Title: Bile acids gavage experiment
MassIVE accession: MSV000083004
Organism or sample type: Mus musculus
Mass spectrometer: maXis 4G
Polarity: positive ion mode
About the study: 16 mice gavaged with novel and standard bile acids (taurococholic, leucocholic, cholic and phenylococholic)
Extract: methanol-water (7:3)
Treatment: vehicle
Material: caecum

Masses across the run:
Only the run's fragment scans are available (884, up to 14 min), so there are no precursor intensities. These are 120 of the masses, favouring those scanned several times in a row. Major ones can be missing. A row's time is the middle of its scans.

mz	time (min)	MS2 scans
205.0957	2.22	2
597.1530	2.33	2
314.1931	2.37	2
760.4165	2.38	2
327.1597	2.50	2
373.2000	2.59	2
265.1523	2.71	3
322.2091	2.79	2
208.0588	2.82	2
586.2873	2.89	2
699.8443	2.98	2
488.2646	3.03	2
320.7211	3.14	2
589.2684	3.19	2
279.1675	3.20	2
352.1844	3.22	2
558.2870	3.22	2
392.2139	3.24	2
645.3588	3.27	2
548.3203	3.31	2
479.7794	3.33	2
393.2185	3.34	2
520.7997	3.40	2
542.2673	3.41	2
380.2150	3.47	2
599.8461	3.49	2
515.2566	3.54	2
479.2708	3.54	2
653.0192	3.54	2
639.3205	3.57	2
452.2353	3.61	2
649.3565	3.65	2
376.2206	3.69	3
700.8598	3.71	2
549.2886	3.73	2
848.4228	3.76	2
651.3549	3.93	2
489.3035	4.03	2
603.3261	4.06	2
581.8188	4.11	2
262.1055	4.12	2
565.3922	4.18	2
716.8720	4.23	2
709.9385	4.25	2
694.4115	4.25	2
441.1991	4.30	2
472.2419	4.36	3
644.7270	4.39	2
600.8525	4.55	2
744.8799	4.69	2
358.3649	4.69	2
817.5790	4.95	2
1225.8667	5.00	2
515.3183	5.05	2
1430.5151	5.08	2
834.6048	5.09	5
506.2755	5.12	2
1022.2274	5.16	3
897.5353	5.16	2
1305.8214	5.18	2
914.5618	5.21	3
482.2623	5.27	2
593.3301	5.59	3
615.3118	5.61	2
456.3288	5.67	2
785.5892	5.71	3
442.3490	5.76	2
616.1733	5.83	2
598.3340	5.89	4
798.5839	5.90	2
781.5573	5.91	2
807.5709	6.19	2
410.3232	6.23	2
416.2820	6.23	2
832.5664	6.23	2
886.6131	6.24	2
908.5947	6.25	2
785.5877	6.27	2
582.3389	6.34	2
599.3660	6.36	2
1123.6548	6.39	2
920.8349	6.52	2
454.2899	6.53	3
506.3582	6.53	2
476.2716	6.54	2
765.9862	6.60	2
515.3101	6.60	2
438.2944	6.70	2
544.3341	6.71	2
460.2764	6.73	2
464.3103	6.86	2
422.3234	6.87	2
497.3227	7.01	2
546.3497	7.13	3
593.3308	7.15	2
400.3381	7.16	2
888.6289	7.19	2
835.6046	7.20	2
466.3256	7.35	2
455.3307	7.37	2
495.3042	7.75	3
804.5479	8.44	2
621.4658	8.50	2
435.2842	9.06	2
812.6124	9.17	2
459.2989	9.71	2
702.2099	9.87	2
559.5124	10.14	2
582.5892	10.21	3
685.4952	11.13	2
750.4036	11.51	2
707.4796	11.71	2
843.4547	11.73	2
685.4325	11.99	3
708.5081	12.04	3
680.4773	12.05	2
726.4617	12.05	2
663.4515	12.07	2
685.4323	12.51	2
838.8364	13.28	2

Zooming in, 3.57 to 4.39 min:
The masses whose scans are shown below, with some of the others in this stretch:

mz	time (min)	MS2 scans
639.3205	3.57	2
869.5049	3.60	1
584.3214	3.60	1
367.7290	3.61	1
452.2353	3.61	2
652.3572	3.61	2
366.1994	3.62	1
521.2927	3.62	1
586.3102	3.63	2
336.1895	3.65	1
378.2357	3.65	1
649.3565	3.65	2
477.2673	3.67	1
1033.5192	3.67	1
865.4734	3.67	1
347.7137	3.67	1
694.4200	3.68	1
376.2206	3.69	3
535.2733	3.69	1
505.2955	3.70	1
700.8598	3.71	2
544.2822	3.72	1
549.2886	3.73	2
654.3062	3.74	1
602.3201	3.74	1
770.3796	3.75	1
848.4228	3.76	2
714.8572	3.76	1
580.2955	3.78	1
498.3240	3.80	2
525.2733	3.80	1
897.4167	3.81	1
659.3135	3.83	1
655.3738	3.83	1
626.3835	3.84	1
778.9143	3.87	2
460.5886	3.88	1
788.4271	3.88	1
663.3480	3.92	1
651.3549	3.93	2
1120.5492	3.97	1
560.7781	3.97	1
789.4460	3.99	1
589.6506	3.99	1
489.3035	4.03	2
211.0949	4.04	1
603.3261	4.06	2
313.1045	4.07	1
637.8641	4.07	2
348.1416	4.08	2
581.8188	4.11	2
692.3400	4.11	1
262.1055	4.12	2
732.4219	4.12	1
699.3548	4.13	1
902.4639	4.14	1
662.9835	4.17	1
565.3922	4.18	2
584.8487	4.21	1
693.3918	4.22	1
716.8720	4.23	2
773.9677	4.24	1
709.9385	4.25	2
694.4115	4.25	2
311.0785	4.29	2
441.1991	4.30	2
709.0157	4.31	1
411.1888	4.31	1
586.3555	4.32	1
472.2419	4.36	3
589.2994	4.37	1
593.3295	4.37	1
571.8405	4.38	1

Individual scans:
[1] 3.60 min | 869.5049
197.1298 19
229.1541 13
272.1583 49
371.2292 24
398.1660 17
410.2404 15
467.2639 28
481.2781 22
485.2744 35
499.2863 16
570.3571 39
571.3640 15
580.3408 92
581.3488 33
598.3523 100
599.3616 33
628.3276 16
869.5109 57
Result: No confident formula. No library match.

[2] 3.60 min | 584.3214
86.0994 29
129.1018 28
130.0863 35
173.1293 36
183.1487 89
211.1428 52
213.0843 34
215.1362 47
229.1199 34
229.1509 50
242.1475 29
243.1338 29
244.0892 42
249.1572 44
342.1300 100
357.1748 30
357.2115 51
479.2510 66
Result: No confident formula. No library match.

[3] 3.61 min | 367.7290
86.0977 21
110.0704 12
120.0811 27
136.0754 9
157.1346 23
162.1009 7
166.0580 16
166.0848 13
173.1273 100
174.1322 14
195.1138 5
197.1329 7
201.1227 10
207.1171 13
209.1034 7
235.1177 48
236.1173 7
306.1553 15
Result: Small ions: 157.1346 C8H17N2O+, 120.0811 C8H10N+. Commonly read as 120.0811 (phenylalanine immonium), though other structures fit. No confident formula. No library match.

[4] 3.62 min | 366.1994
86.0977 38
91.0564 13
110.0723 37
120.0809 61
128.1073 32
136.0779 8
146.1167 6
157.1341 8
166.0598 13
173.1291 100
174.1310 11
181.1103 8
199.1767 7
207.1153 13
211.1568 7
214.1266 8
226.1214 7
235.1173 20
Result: C18H28N3O5+; most likely C18H27N3O5 as [M+H]+. No structure assigned. Confidence 0.77.
Possible structures for C18H27N3O5 [M+H]+ (probability):
  Ser-Leu-Phe, CC(C)CC(NC(=O)C(N)CO)C(=O)NC(Cc1ccccc1)C(=O)O: 15%
  Leu-Ser-Phe, CC(C)CC(N)C(=O)NC(CO)C(=O)NC(Cc1ccccc1)C(=O)O: 15%
  Ser-Ile-Phe, CCC(C)C(NC(=O)C(N)CO)C(=O)NC(Cc1ccccc1)C(=O)O: 7%
  Leu-Phe-Ser, CC(C)CC(N)C(=O)NC(Cc1ccccc1)C(=O)NC(CO)C(=O)O: 6%
  Ser-Phe-Leu, CC(C)CC(NC(=O)C(Cc1ccccc1)NC(=O)C(N)CO)C(=O)O: 5%
  other: 52%
Peaks:
  m/z 173.1291 C8H17N2O2+
  m/z 157.1341 C8H17N2O+
  m/z 128.1073 C7H14NO+
  m/z 120.0809 C8H10N+
  m/z 110.0723 C5H8N3+

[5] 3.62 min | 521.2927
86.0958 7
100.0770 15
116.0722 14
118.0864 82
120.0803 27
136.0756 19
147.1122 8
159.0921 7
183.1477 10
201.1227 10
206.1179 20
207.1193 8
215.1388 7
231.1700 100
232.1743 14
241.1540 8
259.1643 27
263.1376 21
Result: Tentative composition C26H41N4O7+. Confidence 0.66.
Peaks:
  m/z 259.1643 C12H23N2O4+
  m/z 241.1540 C12H21N2O3+
  m/z 231.1700 C11H23N2O3+
  m/z 215.1388 C10H19N2O3+
  m/z 206.1179 C12H16NO2+
  m/z 201.1227 C9H17N2O3+
  m/z 159.0921 C10H11N2+
  m/z 147.1122 C6H15N2O2+
  m/z 136.0756 C8H10NO+
  m/z 120.0803 C8H10N+
  m/z 118.0864 C5H12NO2+
  m/z 86.0958 C5H12N+

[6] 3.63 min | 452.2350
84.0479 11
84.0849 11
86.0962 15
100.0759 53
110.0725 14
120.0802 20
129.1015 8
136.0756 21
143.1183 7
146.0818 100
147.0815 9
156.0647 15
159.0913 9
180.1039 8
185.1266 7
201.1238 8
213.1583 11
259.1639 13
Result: Tentative composition C22H34N3O7+. This scan alone may not settle the call. Confidence 0.78.
Peaks:
  m/z 201.1238 C9H17N2O3+
  m/z 159.0913 C10H11N2+
  m/z 147.0815 C10H11O+
  m/z 146.0818 C6H12NO3+
  m/z 143.1183 C7H15N2O+
  m/z 136.0756 C8H10NO+
  m/z 129.1015 C6H13N2O+
  m/z 120.0802 C8H10N+
  m/z 100.0759 C5H10NO+
  m/z 86.0962 C5H12N+

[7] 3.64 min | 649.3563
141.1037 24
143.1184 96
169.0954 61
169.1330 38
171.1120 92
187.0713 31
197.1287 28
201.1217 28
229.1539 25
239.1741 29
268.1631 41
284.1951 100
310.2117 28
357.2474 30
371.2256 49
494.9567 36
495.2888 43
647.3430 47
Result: Small ions: 143.1184 C7H15N2O+. No confident formula. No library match.

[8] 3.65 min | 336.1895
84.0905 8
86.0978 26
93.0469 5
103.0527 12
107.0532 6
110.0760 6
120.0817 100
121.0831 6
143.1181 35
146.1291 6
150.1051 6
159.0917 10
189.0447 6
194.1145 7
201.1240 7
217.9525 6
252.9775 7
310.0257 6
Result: C17H26N3O4+; most likely C17H25N3O4 as [M+H]+. No structure assigned. Confidence 0.79.
Possible structures for C17H25N3O4 [M+H]+ (probability):
  Gly-Leu-Phe, CC(C)CC(NC(=O)CN)C(=O)NC(Cc1ccccc1)C(=O)O: 20%
  Phe-Gly-Ile, CCC(C)C(NC(=O)CNC(=O)C(N)Cc1ccccc1)C(=O)O: 9%
  Leu-Gly-Phe, CC(C)CC(N)C(=O)NCC(=O)NC(Cc1ccccc1)C(=O)O: 7%
  Phe-Ile-Gly, CCC(C)C(NC(=O)C(N)Cc1ccccc1)C(=O)NCC(=O)O: 7%
  Leu-Phe-Gly, CC(C)CC(N)C(=O)NC(Cc1ccccc1)C(=O)NCC(=O)O: 5%
  other: 52%
Peaks:
  m/z 201.1240 C9H17N2O3+
  m/z 194.1145 C6H16N3O4+
  m/z 159.0917 C10H11N2+
  m/z 146.1291 C6H16N3O+
  m/z 143.1181 C7H15N2O+
  m/z 120.0817 C8H10N+

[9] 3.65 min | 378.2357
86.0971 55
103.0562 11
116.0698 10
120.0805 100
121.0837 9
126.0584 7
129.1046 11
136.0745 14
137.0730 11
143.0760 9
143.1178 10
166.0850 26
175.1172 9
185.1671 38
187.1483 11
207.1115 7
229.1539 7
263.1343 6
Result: Tentatively Leu-Val-Phe, CC(C)CC(N)C(=O)NC(C(=O)NC(Cc1ccccc1)C(=O)O)C(C)C or a related isomer (C20H31N3O4, [M+H]+). Confidence 0.50.
Possible structures for C20H31N3O4 [M+H]+ (probability):
  Leu-Val-Phe, CC(C)CC(N)C(=O)NC(C(=O)NC(Cc1ccccc1)C(=O)O)C(C)C: 21%
  Val-Leu-Phe, CC(C)CC(NC(=O)C(N)C(C)C)C(=O)NC(Cc1ccccc1)C(=O)O: 9%
  Ile-Val-Phe, CCC(C)C(N)C(=O)NC(C(=O)NC(Cc1ccccc1)C(=O)O)C(C)C: 8%
  Val-Ile-Phe, CCC(C)C(NC(=O)C(N)C(C)C)C(=O)NC(Cc1ccccc1)C(=O)O: 6%
  other: 56%
Peaks:
  m/z 229.1539 C11H21N2O3+
  m/z 187.1483 C14H19+
  m/z 143.1178 C7H15N2O+
  m/z 120.0805 C8H10N+
  m/z 116.0698 C5H10NO2+
  m/z 86.0971 C5H12N+

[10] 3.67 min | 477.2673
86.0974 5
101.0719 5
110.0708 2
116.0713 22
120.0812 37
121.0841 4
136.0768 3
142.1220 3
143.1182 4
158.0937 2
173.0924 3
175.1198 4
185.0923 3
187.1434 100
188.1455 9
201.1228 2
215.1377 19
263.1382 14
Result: C24H37N4O6+; most likely C24H36N4O6 as [M+H]+. No structure assigned. Confidence 0.96. Likely class: Polypeptides.
Possible structures for C24H36N4O6 [M+H]+ (probability):
  CCC(C)C(NC(=O)C(N)C(C)O)C(=O)NC(Cc1ccccc1)C(=O)N1CCCC1C(=O)O (in silico): 13%
  CC(C)CC(NC(=O)C(N)C(C)O)C(=O)NC(Cc1ccccc1)C(=O)N1CCCC1C(=O)O (in silico): 8%
  other: 79%
Peaks:
  m/z 263.1382 C14H19N2O3+
  m/z 187.1434 C9H19N2O2+
  m/z 143.1182 C7H15N2O+
  m/z 120.0812 C8H10N+
  m/z 116.0713 C5H10NO2+
  m/z 101.0719 C4H9N2O+
  m/z 86.0974 C5H12N+

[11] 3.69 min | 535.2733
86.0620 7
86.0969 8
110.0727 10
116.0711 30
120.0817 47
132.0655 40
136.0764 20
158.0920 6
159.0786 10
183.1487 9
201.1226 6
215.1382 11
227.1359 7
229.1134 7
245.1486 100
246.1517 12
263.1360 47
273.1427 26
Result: Tentative composition C26H39N4O8+. Confidence 0.69.
Peaks:
  m/z 263.1360 C9H19N4O5+
  m/z 229.1134 C5H17N4O6+
  m/z 227.1359 C6H19N4O5+
  m/z 215.1382 C10H19N2O3+
  m/z 201.1226 C9H17N2O3+
  m/z 183.1487 C10H19N2O+
  m/z 159.0786 C9H9N3+•
  m/z 158.0920 C6H12N3O2+
  m/z 136.0764 C8H10NO+
  m/z 132.0655 C5H10NO3+
  m/z 120.0817 C8H10N+
  m/z 116.0711 C5H10NO2+
  m/z 86.0969 C5H12N+

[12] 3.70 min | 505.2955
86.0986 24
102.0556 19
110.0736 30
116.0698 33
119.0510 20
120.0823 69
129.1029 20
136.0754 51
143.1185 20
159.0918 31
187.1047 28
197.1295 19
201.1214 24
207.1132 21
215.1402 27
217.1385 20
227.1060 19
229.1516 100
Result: C26H41N4O6+; most likely C26H40N4O6 as [M+H]+. No structure assigned. This scan alone may not settle the call. Confidence 0.77.
Peaks:
  m/z 215.1402 C10H19N2O3+
  m/z 207.1132 C11H15N2O2+
  m/z 197.1295 C10H17N2O2+
  m/z 159.0918 C10H11N2+
  m/z 143.1185 C7H15N2O+
  m/z 136.0754 C8H10NO+
  m/z 129.1029 C6H13N2O+
  m/z 102.0556 C4H8NO2+

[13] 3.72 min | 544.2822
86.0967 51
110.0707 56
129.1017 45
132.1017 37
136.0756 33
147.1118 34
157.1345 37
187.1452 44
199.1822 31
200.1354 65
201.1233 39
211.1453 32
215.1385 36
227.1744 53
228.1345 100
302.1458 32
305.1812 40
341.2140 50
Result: Small ions: 157.1345 C8H17N2O+, 110.0707 C5H8N3+, 86.0967 C5H12N+. Commonly read as 110.0707 (histidine immonium), 86.0967 (leucine or isoleucine immonium), though other structures fit. No confident formula. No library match.

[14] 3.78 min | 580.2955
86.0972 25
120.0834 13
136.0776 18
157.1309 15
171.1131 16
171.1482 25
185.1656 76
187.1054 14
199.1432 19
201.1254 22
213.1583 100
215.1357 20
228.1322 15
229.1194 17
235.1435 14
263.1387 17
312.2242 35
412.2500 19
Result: Small ions: 86.0972 C5H12N+. Commonly read as 86.0972 (leucine or isoleucine immonium), though other structures fit. No confident formula. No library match.

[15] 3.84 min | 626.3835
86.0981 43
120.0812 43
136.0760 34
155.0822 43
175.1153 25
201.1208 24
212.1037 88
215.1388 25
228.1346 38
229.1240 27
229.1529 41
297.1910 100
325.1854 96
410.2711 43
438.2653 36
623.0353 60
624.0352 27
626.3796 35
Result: Tentatively CCC(C)C(NC(=O)CNC(=O)C(CC(C)C)NC(=O)C1CCCN1)C(=O)NC(C(=O)NCC(=O)NCC(=O)O)C(C)CC or a related isomer (C29H51N7O8, [M+H]+). Confidence 0.50. Likely class: Polypeptides. This scan alone may not settle the call.
Peaks:
  m/z 229.1240 C15H17O2+
  m/z 228.1346 C10H18N3O3+
  m/z 215.1388 C10H19N2O3+
  m/z 212.1037 C9H14N3O3+
  m/z 155.0822 C7H11N2O2+
  m/z 136.0760 C8H10NO+
  m/z 120.0812 C8H10N+

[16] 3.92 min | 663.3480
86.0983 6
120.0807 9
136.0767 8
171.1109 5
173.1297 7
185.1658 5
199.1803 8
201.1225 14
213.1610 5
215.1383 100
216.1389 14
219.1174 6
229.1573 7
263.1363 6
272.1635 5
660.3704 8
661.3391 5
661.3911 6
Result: Small ions: 136.0767 C8H10NO+, 120.0807 C8H10N+. No confident formula. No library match.

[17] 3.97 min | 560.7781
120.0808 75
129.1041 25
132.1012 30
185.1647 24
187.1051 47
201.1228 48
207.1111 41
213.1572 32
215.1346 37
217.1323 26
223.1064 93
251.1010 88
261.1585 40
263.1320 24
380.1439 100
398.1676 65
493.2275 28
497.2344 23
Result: Small ions: 120.0808 C8H10N+. Commonly read as 120.0808 (phenylalanine immonium), though other structures fit. No confident formula. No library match.

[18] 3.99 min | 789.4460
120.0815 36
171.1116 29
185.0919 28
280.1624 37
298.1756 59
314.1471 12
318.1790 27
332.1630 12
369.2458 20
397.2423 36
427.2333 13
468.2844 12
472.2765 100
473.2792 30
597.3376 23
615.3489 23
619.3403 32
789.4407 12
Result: C38H61N8O10+; most likely C38H60N8O10 as [M+H]+. No structure assigned. Confidence 0.95. Likely class: Polypeptides.
Peaks:
  m/z 472.2765 C21H38N5O7+
  m/z 369.2458 C13H33N6O6+
  m/z 332.1630 C18H18N7+
  m/z 314.1471 C12H20N5O5+
  m/z 298.1756 C14H24N3O4+
  m/z 280.1624 C9H22N5O5+
  m/z 185.0919 C8H13N2O3+
  m/z 120.0815 C8H10N+

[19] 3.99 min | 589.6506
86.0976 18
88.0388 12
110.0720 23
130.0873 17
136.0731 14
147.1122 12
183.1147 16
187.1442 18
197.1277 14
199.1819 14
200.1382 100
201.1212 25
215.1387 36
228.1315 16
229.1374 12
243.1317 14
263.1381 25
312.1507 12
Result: Small ions: 147.1122 C6H15N2O2+, 130.0873 C6H12NO2+, 88.0388 C3H6NO2+. No confident formula. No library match.

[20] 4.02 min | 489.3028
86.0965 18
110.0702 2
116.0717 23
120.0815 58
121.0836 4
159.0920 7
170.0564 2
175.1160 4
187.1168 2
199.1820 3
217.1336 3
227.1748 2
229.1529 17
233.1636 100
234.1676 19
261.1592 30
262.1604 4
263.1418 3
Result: The ion is C26H41N4O5+. Confidence 1.00. Likely class: Polypeptides.
Peaks:
  m/z 261.1592 C15H21N2O2+
  m/z 159.0920 C10H11N2+
  m/z 120.0815 C8H10N+
  m/z 116.0717 C5H10NO2+
  m/z 86.0965 C5H12N+

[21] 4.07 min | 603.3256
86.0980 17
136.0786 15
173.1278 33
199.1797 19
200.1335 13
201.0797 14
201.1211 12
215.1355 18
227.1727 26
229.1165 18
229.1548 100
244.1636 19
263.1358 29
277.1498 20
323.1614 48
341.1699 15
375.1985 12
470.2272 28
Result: No confident formula. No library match.

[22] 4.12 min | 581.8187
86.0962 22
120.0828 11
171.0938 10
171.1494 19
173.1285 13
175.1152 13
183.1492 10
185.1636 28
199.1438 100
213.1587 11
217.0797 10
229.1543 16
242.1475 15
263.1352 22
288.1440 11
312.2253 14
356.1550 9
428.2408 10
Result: Small ions: 86.0962 C5H12N+. Commonly read as 86.0962 (leucine or isoleucine immonium), though other structures fit. No confident formula. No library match.

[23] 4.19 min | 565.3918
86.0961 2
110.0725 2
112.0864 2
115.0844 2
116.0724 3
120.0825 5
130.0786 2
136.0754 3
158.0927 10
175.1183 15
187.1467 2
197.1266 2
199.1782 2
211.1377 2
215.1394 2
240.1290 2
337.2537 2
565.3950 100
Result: The ion is C30H53N4O6+. Confidence 0.91. Likely class: Steroids and steroid derivatives.
Peaks:
  m/z 565.3950 precursor
  m/z 215.1394 C10H19N2O3+
  m/z 175.1183 C6H15N4O2+
  m/z 158.0927 C6H12N3O2+
  m/z 136.0754 C8H10NO+
  m/z 130.0786 C10H10+•
  m/z 112.0864 C5H10N3+
  m/z 86.0961 C5H12N+

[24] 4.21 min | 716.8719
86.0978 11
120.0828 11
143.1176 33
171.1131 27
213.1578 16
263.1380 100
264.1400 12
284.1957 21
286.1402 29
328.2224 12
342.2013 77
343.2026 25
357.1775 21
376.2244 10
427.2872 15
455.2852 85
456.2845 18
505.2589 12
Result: No confident formula. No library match.

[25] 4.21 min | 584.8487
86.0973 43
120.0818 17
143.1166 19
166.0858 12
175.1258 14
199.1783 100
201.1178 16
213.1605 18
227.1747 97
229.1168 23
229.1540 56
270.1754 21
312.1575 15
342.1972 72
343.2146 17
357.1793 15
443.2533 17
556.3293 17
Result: Small ions: 120.0818 C8H10N+, 86.0973 C5H12N+. Commonly read as 120.0818 (phenylalanine immonium), 86.0973 (leucine or isoleucine immonium), though other structures fit. No confident formula. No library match.

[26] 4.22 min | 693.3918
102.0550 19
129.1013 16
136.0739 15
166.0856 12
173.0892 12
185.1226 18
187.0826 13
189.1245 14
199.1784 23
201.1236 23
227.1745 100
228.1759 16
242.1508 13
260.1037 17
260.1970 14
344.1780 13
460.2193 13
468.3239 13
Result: Small ions: 102.0550 C4H8NO2+. No confident formula. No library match.

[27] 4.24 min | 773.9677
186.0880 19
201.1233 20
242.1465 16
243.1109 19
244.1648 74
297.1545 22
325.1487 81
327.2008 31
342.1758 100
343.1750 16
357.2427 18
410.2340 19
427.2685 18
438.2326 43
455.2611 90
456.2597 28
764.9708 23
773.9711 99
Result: No confident formula. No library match.

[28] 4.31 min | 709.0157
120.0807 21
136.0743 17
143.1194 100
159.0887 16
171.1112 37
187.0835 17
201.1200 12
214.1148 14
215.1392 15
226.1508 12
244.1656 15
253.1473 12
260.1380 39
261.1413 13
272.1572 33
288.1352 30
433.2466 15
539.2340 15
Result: Small ions: 120.0807 C8H10N+. Commonly read as 120.0807 (phenylalanine immonium), though other structures fit. No confident formula. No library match.

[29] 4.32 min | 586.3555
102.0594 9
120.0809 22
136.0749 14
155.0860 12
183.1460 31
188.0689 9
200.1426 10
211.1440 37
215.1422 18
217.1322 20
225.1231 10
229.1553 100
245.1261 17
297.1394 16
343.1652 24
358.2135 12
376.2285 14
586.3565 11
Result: Tentative composition C31H48N5O6+. Confidence 0.52.
Peaks:
  m/z 586.3565 precursor
  m/z 376.2285 C25H30NO2+
  m/z 358.2135 C20H28N3O3+
  m/z 343.1652 C19H23N2O4+
  m/z 297.1394 C21H17N2+
  m/z 229.1553 C11H21N2O3+
  m/z 225.1231 C11H17N2O3+
  m/z 215.1422 C13H17N3+•
  m/z 211.1440 C11H19N2O2+
  m/z 200.1426 C14H18N+
  m/z 155.0860 C12H11+
  m/z 136.0749 C6H8N4+•
  m/z 120.0809 C8H10N+

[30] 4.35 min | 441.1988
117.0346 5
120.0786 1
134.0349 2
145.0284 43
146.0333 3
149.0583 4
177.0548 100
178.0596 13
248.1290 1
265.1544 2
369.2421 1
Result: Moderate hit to Diferuloyl putrescine, COc1cc(C=CC(=O)NCCCCNC(=O)C=Cc2ccc(O)c(OC)c2)ccc1O; C24H28N2O6 as [M+H]+. The formula is firmer than the structure. Compound class: Benzenoids > Phenols.
Peaks:
  m/z 265.1544 C14H21N2O3+
  m/z 248.1290 C14H18NO3+
  m/z 177.0548 C10H9O3+
  m/z 145.0284 C9H5O2+
  m/z 117.0346 C8H5O+

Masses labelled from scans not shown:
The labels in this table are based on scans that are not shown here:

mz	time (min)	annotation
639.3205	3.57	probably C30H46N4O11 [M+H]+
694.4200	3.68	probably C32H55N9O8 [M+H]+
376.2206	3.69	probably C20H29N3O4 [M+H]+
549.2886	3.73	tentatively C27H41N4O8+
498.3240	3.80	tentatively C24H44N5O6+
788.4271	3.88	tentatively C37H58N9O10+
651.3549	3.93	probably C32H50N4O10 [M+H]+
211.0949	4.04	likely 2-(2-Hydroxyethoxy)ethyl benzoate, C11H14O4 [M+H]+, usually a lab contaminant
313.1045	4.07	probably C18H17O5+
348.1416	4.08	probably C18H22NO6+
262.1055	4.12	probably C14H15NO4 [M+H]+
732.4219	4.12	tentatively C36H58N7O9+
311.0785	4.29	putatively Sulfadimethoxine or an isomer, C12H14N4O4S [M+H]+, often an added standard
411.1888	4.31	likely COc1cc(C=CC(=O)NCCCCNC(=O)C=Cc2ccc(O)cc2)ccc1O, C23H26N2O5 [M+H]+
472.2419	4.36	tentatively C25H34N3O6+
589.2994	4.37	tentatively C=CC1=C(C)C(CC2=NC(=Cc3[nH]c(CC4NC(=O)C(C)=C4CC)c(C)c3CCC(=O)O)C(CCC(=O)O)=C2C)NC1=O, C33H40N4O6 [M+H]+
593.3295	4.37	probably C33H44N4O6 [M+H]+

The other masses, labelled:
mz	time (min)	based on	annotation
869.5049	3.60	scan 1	unassigned
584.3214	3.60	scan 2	unassigned
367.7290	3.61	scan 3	unassigned
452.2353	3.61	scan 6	tentatively C22H34N3O7+
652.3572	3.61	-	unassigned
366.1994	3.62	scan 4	probably C18H27N3O5 [M+H]+
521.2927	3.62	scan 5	tentatively C26H41N4O7+
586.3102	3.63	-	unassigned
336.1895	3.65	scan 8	probably C17H25N3O4 [M+H]+
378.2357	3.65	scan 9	tentatively Leu-Val-Phe or an isomer, C20H31N3O4 [M+H]+
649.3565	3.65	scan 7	unassigned
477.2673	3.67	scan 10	probably C24H36N4O6 [M+H]+
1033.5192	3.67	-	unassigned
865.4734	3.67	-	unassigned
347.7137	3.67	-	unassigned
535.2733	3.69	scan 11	tentatively C26H39N4O8+
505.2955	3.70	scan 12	probably C26H40N4O6 [M+H]+
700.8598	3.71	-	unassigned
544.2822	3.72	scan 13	unassigned
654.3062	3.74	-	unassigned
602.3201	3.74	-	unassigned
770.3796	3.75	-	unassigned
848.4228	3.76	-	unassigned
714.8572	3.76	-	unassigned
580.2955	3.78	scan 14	unassigned
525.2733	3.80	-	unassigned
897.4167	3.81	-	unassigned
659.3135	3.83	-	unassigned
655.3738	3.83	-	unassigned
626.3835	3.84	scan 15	tentatively CCC(C)C(NC(=O)CNC(=O)C(CC(C)C)NC(=O)C1CCCN1)C(=O)NC(C(=O)NCC(=O)NCC(=O)O)C(C)CC or an isomer, C29H51N7O8 [M+H]+
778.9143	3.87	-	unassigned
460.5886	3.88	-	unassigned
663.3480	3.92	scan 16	unassigned
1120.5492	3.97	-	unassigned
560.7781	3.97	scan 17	unassigned
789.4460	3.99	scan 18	probably C38H60N8O10 [M+H]+
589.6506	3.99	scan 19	unassigned
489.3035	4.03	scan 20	C26H41N4O5+
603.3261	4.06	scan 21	unassigned
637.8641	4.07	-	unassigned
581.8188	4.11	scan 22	unassigned
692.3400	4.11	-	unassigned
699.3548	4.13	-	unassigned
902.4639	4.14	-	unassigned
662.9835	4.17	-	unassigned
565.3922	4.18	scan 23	C30H53N4O6+
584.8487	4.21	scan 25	unassigned
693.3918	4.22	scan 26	unassigned
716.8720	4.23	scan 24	unassigned
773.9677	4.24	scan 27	unassigned
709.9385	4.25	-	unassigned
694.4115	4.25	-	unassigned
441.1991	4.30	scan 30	tentatively Diferuloyl putrescine or an isomer, C24H28N2O6 [M+H]+
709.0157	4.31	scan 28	unassigned
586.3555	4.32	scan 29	tentatively C31H48N5O6+
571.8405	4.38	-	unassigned